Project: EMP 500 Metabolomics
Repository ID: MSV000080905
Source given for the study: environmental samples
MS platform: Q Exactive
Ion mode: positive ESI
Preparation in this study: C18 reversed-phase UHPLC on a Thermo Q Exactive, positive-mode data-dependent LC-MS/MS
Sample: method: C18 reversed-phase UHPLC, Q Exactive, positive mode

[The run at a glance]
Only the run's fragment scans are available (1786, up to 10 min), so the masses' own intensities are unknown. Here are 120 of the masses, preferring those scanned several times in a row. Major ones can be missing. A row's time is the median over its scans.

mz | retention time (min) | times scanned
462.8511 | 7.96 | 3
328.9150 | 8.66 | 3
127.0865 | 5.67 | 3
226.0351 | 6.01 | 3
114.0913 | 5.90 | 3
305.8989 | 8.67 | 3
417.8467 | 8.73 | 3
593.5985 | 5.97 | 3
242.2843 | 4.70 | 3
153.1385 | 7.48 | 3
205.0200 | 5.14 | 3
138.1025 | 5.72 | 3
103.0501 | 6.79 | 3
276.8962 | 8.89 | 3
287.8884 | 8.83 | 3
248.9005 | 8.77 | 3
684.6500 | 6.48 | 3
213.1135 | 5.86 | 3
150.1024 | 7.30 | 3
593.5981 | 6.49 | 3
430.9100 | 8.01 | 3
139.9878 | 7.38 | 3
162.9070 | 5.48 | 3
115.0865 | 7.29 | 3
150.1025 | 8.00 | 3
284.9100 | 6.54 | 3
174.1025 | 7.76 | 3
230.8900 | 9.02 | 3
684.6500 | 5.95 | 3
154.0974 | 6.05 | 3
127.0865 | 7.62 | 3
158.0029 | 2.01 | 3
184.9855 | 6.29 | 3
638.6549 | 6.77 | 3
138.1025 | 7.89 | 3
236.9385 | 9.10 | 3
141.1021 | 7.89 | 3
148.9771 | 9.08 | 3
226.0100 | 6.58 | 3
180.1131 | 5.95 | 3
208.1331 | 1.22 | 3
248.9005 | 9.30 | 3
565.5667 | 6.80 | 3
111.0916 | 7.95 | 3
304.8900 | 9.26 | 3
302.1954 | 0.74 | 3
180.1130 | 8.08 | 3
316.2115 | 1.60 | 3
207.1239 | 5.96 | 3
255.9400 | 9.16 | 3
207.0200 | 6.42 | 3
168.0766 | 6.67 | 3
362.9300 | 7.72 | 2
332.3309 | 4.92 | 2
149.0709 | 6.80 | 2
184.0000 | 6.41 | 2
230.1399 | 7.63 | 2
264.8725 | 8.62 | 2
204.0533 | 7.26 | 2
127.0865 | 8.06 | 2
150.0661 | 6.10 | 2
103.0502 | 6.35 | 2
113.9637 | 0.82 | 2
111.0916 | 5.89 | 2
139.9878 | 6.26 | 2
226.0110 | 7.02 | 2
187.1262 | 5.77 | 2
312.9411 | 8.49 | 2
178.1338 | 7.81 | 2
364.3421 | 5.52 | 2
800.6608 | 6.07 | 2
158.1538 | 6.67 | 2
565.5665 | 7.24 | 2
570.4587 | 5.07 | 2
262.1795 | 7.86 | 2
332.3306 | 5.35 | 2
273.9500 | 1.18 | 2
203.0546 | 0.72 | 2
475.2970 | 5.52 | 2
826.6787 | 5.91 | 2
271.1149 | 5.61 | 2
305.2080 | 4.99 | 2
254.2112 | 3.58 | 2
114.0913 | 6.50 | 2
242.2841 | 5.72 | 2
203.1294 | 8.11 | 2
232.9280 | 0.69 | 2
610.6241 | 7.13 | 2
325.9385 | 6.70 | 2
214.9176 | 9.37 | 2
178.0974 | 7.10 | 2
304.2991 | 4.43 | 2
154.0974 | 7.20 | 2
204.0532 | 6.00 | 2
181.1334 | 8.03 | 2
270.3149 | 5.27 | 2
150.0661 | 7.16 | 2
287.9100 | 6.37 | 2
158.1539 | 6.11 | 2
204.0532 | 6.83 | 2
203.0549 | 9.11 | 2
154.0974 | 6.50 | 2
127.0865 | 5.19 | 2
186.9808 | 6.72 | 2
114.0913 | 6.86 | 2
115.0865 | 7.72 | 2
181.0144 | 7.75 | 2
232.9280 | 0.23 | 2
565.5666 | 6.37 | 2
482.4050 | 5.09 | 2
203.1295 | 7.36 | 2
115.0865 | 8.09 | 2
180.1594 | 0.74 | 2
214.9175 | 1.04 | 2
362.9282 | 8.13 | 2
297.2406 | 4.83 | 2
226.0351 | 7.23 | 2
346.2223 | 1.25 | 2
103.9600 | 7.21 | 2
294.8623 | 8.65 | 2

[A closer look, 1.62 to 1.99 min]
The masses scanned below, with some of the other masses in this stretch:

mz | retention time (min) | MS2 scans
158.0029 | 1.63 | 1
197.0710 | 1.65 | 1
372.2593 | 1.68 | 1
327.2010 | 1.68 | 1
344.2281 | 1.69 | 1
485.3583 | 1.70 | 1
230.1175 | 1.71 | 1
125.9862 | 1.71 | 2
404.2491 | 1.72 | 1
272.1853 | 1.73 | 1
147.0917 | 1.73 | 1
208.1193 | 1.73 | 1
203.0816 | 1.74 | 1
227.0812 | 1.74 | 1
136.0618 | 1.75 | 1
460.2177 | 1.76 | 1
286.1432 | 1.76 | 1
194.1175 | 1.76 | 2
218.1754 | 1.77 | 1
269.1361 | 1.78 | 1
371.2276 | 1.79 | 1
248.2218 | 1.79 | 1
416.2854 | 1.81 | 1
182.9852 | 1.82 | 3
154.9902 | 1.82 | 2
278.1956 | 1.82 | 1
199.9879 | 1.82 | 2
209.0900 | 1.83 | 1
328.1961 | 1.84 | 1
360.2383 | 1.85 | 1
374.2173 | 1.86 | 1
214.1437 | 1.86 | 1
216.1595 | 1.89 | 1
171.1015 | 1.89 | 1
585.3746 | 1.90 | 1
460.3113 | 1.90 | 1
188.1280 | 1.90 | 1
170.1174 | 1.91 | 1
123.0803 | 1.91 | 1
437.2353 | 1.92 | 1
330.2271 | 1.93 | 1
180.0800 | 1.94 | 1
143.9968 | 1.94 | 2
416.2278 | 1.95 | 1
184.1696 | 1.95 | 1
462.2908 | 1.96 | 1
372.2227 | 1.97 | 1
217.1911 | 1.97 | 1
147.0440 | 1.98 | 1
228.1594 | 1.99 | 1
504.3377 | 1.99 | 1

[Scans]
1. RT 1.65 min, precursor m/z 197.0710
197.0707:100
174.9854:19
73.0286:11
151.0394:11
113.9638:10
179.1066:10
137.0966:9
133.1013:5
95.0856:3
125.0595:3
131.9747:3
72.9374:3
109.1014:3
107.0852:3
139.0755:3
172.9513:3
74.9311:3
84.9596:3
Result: By mass alone: 133.1013 C10H13+, 109.1014 C8H13+, 107.0852 C8H11+, 95.0856 C7H11+.

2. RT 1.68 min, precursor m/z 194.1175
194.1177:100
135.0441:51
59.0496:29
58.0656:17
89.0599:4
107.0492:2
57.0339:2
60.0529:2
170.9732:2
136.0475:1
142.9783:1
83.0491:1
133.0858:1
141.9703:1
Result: Likely formula C11H16NO2 ([M]+, ion C11H16NO2+). (p = 0.84).
Ranked candidates for C11H16NO2 [M]+:
- (4-carboxyphenyl)methyl-trimethylazanium, C[N+](C)(C)Cc1ccc(C(=O)O)cc1, p=0.57
- (3-carboxyphenyl)methyl-trimethylazanium, C[N+](C)(C)Cc1cccc(C(=O)O)c1, p=0.06
- other, p=0.37
Peaks:
- 194.1177: C11H16NO2+ (precursor)
- 135.0441: C8H7O2+ (loss of C3H9N)
- 107.0492: C7H7O+ (loss of C4H9NO)
- 59.0496: C3H7O+
- 58.0656: C3H8N+
- 57.0339: C3H5O+

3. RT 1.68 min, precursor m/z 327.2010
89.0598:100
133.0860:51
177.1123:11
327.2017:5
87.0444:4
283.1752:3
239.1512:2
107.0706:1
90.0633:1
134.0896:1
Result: Likely heptaethylene glycol, OCCOCCOCCOCCOCCOCCOCCO (C14H30O8, [M+H]+). (p = 0.73). Class: Organooxygen compounds.
Ranked candidates for C14H30O8 [M+H]+:
- heptaethylene glycol, OCCOCCOCCOCCOCCOCCOCCO, p=0.73
- other, p=0.27
Peaks:
- 327.2017: C14H31O8+ (precursor)
- 177.1123: C8H17O4+ (piece *CCOCCOCCOCCO)
- 133.0860: C6H13O3+ (piece *CCOCCOCCO)
- 89.0598: C4H9O2+ (piece *CCOCCO)
- 87.0444: C4H7O2+

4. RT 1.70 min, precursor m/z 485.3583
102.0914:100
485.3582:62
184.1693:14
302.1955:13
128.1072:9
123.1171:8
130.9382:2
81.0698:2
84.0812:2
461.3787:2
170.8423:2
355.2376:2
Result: Likely CC1(C)CC(OC(=O)CCC(=O)OC2CC(C)(C)N(CCO)C(C)(C)C2)CC(C)(C)N1CCO (C26H48N2O6, [M+H]+). (p = 0.72).
Ranked candidates for C26H48N2O6 [M+H]+:
- CC1(C)CC(OC(=O)CCC(=O)OC2CC(C)(C)N(CCO)C(C)(C)C2)CC(C)(C)N1CCO, p=0.72
- CCON1C(C)(C)CC(OC(=O)CCC(=O)OC2CC(C)(C)N(OCC)C(C)(C)C2)CC1(C)C, p=0.04
- other, p=0.24
Peaks:
- 485.3582: C26H49N2O6+ (precursor)
- 302.1955: C15H28NO5+ (piece *OC(=O)CCC(=O)OC1CC(C)(C)N(CCO)C(C)(C)C1)
- 184.1693: C11H22NO+ (piece *C1CC(C)(C)N(CCO)C(C)(C)C1)
- 128.1072: C7H14NO+
- 123.1171: C9H15+
- 102.0914: C5H12NO+

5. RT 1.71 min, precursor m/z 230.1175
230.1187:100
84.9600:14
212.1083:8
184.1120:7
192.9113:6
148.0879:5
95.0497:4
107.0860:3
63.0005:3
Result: Ion formula C14H16NO2+; adduct and structure open. (p = 0.96).
Ranked candidates for C14H15NO2 [M+H]+:
- 1-[2-(hydroxymethyl)phenyl]-2,6-dimethylpyridin-4-one, Cc1cc(=O)cc(C)n1-c1ccccc1CO, p=0.07
- 1-(2-ethylphenyl)-5-(hydroxymethyl)pyrrole-2-carbaldehyde, CCc1ccccc1-n1c(C=O)ccc1CO, p=0.03
- other, p=0.90
Peaks:
- 230.1187: C14H16NO2+ (precursor)
- 212.1083: C14H14NO+ (loss of H2O)
- 184.1120: C13H14N+ (loss of CH2O2)
- 148.0879: C10H12O+•
- 107.0860: C8H11+
- 95.0497: C6H7O+

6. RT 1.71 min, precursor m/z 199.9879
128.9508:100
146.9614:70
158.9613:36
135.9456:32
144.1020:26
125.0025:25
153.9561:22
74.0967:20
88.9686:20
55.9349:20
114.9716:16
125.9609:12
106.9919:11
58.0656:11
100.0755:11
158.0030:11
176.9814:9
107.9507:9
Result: Reads as inorganic or metal-containing ion. (p = 0.80)

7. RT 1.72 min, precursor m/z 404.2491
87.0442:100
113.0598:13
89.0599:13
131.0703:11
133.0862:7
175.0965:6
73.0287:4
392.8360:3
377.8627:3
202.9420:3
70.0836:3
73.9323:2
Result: Ion formula probably C16H38NO10+. This ion alone may not settle the call. (p = 0.88).
Peaks:
- 175.0965: C8H15O4+
- 133.0862: C6H13O3+
- 131.0703: C6H11O3+
- 113.0598: C6H9O2+
- 89.0599: C4H9O2+
- 87.0442: C4H7O2+
- 73.0287: C3H5O2+

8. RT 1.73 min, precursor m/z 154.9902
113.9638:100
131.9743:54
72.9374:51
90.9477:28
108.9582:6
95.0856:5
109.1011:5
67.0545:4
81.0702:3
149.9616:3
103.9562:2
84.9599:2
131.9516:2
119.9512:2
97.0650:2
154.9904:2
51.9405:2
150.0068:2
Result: Reads as inorganic or metal-containing ion. (p = 0.80)

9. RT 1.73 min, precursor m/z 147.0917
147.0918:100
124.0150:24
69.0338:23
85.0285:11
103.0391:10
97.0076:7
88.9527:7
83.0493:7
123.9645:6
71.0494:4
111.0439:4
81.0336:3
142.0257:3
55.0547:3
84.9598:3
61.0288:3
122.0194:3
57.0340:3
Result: Ion formula probably C9H11N2+. May be an in-source fragment.

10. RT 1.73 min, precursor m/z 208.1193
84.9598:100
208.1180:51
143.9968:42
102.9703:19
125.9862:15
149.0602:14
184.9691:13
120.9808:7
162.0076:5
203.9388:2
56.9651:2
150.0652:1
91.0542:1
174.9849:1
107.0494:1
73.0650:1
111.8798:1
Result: Ion formula probably C8H18NO5+. A better scan would help confirm this. Some main peaks are unassigned, so the spectrum may be mixed.

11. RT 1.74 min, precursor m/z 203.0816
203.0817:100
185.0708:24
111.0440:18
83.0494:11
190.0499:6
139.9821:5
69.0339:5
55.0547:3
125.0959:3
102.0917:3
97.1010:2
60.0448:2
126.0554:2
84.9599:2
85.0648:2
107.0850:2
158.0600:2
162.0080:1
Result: Ion formula C11H11N2O2+; adduct and structure open. (p = 0.99).
Ranked candidates for C11H10N2O2 [M+H]+:
- Vasicinone, O=c1c2ccccc2nc2n1CCC2O, p=0.11
- other, p=0.89
Peaks:
- 203.0817: C11H11N2O2+ (precursor)
- 185.0708: C11H9N2O+ (loss of H2O)
- 158.0600: C10H8NO+ (loss of CH3NO)
- 126.0554: C6H8NO2+ (loss of C5H3N)
- 111.0440: C6H7O2+ (loss of C5H4N2)
- 107.0850: C8H11+ (loss of C3N2O2)
- 83.0494: C5H7O+
- 69.0339: C4H5O+
- 60.0448: C2H6NO+
- 55.0547: C4H7+

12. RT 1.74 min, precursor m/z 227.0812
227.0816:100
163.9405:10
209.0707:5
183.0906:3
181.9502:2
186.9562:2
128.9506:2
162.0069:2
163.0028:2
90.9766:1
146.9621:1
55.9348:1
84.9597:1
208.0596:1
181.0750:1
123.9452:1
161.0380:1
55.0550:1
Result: Ion formula probably C13H11N2O2+. A better scan would help confirm this.

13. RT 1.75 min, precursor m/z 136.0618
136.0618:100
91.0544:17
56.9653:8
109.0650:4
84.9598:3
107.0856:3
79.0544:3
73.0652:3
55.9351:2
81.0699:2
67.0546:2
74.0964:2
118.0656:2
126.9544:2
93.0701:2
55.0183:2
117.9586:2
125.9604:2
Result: Ion formula probably C5H6N5+.

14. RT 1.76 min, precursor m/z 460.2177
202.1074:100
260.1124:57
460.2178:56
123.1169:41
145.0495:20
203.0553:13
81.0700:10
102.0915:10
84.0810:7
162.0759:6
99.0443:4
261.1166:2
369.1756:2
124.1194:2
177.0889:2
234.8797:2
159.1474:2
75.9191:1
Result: Ion formula probably C21H34NO10+. (p = 0.58).
Ranked candidates for C21H33NO10 [M+H]+:
- CC1(C)CC(OC(=O)CCC(=O)O)CC(C)(C)N1CCOC(=O)CCC(=O)OCC(=O)O (in silico), p=0.11
- other, p=0.89
Peaks:
- 460.2178: C21H34NO10+ (precursor)
- 260.1124: C11H18NO6+
- 203.0553: C8H11O6+
- 202.1074: C9H16NO4+
- 162.0759: C6H12NO4+
- 145.0495: C6H9O4+
- 123.1169: C9H15+
- 102.0915: C5H12NO+
- 84.0810: C5H10N+
- 81.0700: C6H9+

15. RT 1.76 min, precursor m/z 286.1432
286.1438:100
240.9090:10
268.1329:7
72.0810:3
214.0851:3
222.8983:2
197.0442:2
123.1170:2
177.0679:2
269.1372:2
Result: Losses from the precursor: H2O to 268.1329. By mass alone: 123.1170 C9H15+, 72.0810 C4H10N+.

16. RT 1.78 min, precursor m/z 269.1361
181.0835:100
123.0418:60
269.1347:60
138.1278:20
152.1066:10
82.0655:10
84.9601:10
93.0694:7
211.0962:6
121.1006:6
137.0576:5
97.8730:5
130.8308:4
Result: Ion formula probably C12H22NaO5+. This ion alone may not settle the call. (p = 0.77).
Peaks:
- 269.1347: C12H22NaO5+ (precursor)
- 181.0835: C8H14NaO3+ (loss of C4H8O2)
- 137.0576: C6H10NaO2+
- 123.0418: C5H8NaO2+
- 121.1006: C9H13+
- 93.0694: C7H9+

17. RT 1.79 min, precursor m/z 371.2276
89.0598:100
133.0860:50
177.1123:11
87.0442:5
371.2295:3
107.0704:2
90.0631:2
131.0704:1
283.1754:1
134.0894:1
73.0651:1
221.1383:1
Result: Likely Octaethylene glycol, OCCOCCOCCOCCOCCOCCOCCOCCO (C16H34O9, [M+H]+). (p = 0.74). Class: Organooxygen compounds.
Ranked candidates for C16H34O9 [M+H]+:
- Octaethylene glycol, OCCOCCOCCOCCOCCOCCOCCOCCO, p=0.74
- other, p=0.26
Peaks:
- 371.2295: C16H35O9+ (precursor)
- 177.1123: C8H17O4+ (piece *CCOCCOCCOCCO)
- 133.0860: C6H13O3+ (piece *CCOCCOCCO)
- 89.0598: C4H9O2+ (piece *CCOCCO)
- 87.0442: C4H7O2+

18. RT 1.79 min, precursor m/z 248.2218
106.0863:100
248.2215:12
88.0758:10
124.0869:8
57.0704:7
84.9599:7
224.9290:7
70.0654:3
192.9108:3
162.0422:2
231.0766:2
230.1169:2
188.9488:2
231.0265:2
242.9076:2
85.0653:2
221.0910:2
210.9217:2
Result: Likely formula C13H29NO3 ([M+H]+, ion C13H30NO3+). A better scan would help confirm this. (p = 0.77).
Peaks:
- 248.2215: C13H30NO3+ (precursor)
- 106.0863: C4H12NO2+
- 88.0758: C4H10NO+
- 57.0704: C4H9+

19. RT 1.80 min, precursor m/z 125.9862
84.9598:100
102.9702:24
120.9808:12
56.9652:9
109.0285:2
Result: Reads as calcium adduct ion (CaC3H4NO2+). (p = 0.65)

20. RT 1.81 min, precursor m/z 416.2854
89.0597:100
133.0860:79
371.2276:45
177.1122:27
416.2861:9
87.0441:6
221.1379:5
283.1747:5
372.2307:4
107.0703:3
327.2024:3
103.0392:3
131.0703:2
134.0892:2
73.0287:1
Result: Likely formula C18H38O9 ([M+NH4]+, ion C18H42NO9+). (p = 0.84).
Ranked candidates for C18H38O9 [M+NH4]+:
- 3,6,9,12,15,18,21,24-octaoxahexacosan-1-ol, CCOCCOCCOCCOCCOCCOCCOCCOCCO, p=0.41
- other, p=0.59
Peaks:
- 416.2861: C18H42NO9+ (precursor)
- 371.2276: C16H35O9+ (loss of C2H7N)
- 283.1747: C12H27O7+
- 221.1379: C10H21O5+
- 177.1122: C8H17O4+
- 133.0860: C6H13O3+
- 89.0597: C4H9O2+
- 87.0441: C4H7O2+

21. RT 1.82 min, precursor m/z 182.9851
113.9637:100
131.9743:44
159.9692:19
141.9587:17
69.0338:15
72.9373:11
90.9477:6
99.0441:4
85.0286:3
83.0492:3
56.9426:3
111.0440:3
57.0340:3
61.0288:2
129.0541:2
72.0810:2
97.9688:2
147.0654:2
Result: Reads as inorganic or metal-containing ion. (p = 0.80)

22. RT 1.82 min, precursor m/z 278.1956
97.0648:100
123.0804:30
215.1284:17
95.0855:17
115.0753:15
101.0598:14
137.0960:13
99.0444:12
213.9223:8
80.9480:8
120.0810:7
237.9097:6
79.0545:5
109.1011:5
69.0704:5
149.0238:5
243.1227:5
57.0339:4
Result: Ion formula probably C13H28NO5+. This ion alone may not settle the call. (p = 0.86).
Peaks:
- 215.1284: C11H19O4+
- 137.0960: C9H13O+
- 123.0804: C8H11O+
- 120.0810: C8H10N+
- 115.0753: C6H11O2+
- 109.1011: C8H13+
- 101.0598: C5H9O2+
- 99.0444: C5H7O2+
- 97.0648: C6H9O+
- 95.0855: C7H11+
- 79.0545: C6H7+
- 69.0704: C5H9+
- 57.0339: C3H5O+

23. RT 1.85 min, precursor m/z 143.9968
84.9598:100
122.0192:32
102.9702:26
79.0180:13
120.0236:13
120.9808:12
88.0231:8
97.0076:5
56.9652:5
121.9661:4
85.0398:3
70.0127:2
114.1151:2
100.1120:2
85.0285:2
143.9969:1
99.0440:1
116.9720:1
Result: Reads as inorganic or metal-containing ion. A better scan would help confirm this. (p = 0.78)

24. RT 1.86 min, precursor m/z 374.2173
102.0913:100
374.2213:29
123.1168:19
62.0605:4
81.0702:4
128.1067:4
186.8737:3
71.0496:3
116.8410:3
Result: Ion formula probably C18H32NO7+. A better scan would help confirm this. (p = 0.71).
Peaks:
- 374.2213: C18H32NO7+ (precursor)
- 123.1168: C9H15+
- 102.0913: C5H12NO+

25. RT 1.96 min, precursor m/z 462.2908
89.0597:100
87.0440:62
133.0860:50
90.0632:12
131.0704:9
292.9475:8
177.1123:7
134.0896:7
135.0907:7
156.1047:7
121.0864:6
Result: Likely formula C19H40O11 ([M+NH4]+, ion C19H44NO11+). (p = 0.90).
Ranked candidates for C19H40O11 [M+NH4]+:
- COC(O)COCCOCCOCCOCCOCCOCCOCCOCCO, p=0.41
- OCCOCCOCCOCCOCCOCCOCCOCCOCCOCO, p=0.14
- other, p=0.45
Peaks:
- 177.1123: C8H17O4+
- 133.0860: C6H13O3+
- 131.0704: C6H11O3+
- 121.0864: C5H13O3+
- 89.0597: C4H9O2+
- 87.0440: C4H7O2+

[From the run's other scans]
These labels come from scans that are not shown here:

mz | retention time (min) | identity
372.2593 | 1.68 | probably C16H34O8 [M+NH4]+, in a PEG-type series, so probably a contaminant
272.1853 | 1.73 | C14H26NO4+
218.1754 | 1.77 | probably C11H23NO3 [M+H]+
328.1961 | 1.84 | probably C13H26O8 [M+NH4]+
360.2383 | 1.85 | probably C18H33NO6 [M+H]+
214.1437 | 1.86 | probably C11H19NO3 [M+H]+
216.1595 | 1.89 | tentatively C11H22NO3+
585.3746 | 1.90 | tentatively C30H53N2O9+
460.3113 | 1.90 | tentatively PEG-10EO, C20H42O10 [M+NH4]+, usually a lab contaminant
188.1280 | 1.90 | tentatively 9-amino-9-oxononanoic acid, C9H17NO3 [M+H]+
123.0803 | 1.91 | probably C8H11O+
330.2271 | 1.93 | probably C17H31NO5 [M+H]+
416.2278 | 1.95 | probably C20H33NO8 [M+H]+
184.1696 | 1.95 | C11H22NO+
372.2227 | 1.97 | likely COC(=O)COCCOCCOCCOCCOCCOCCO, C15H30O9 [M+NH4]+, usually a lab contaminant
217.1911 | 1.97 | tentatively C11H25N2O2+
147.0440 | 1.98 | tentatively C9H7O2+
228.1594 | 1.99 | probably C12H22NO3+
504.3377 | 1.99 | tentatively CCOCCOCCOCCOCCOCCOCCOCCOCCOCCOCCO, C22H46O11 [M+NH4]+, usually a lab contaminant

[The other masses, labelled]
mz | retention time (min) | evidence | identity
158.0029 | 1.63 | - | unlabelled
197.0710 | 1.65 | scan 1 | unlabelled
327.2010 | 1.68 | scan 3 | likely heptaethylene glycol, C14H30O8 [M+H]+, usually a lab contaminant
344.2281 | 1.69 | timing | probably [M+NH4]+ of the molecule that gives 327.2010 (likely heptaethylene glycol), usually a lab contaminant
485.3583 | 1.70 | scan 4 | likely CC1(C)CC(OC(=O)CCC(=O)OC2CC(C)(C)N(CCO)C(C)(C)C2)CC(C)(C)N1CCO, C26H48N2O6 [M+H]+, usually a lab contaminant
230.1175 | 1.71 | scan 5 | C14H16NO2+
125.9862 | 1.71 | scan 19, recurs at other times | probably a calcium adduct ion (perhaps background, or a peak's tail)
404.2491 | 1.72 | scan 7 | tentatively C16H38NO10+
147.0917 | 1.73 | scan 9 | tentatively C9H11N2+
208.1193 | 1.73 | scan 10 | tentatively C8H18NO5+ (the spectrum may be mixed)
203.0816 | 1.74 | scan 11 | C11H11N2O2+
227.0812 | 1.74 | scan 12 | tentatively C13H11N2O2+
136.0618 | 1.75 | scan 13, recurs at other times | tentatively C5H6N5+ (perhaps background, or a peak's tail)
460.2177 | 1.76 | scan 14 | tentatively C21H34NO10+
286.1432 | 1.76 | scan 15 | unlabelled
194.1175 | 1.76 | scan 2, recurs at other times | probably C11H16NO2 [M]+ (perhaps background, or a peak's tail)
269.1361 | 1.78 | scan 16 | tentatively C12H22NaO5+
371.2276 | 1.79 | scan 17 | likely Octaethylene glycol, C16H34O9 [M+H]+, usually a lab contaminant
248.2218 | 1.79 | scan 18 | probably C13H29NO3 [M+H]+
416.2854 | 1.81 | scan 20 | probably C18H38O9 [M+NH4]+, in a PEG-type series, so probably a contaminant
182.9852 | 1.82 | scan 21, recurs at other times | probably an inorganic or metal-containing ion (perhaps background, or a peak's tail)
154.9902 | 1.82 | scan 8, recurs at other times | probably an inorganic or metal-containing ion (perhaps background, or a peak's tail)
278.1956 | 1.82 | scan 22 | tentatively C13H28NO5+
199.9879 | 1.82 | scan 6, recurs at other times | probably an inorganic or metal-containing ion (perhaps background, or a peak's tail)
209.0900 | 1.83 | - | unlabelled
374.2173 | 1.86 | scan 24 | tentatively C18H32NO7+
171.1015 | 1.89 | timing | probably [M+H-NH3]+ of the molecule that gives 188.1280 (tentatively 9-amino-9-oxononanoic acid)
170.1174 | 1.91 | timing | probably [M+H-H2O]+ of the molecule that gives 188.1280 (tentatively 9-amino-9-oxononanoic acid)
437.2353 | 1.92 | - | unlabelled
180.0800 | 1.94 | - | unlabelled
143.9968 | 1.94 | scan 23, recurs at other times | probably an inorganic or metal-containing ion (perhaps background, or a peak's tail)
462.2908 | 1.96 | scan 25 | probably C19H40O11 [M+NH4]+

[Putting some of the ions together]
- At 1.68 min, 2 masses probably come from one molecule, likely heptaethylene glycol (C14H30O8), usually a lab contaminant: 327.2010 [M+H]+ and 344.2281 [M+NH4]+.
- At 1.90 min, 3 masses probably come from one molecule, tentatively 9-amino-9-oxononanoic acid (C9H17NO3): 188.1280 [M+H]+, 170.1174 [M+H-H2O]+ and 171.1015 [M+H-NH3]+.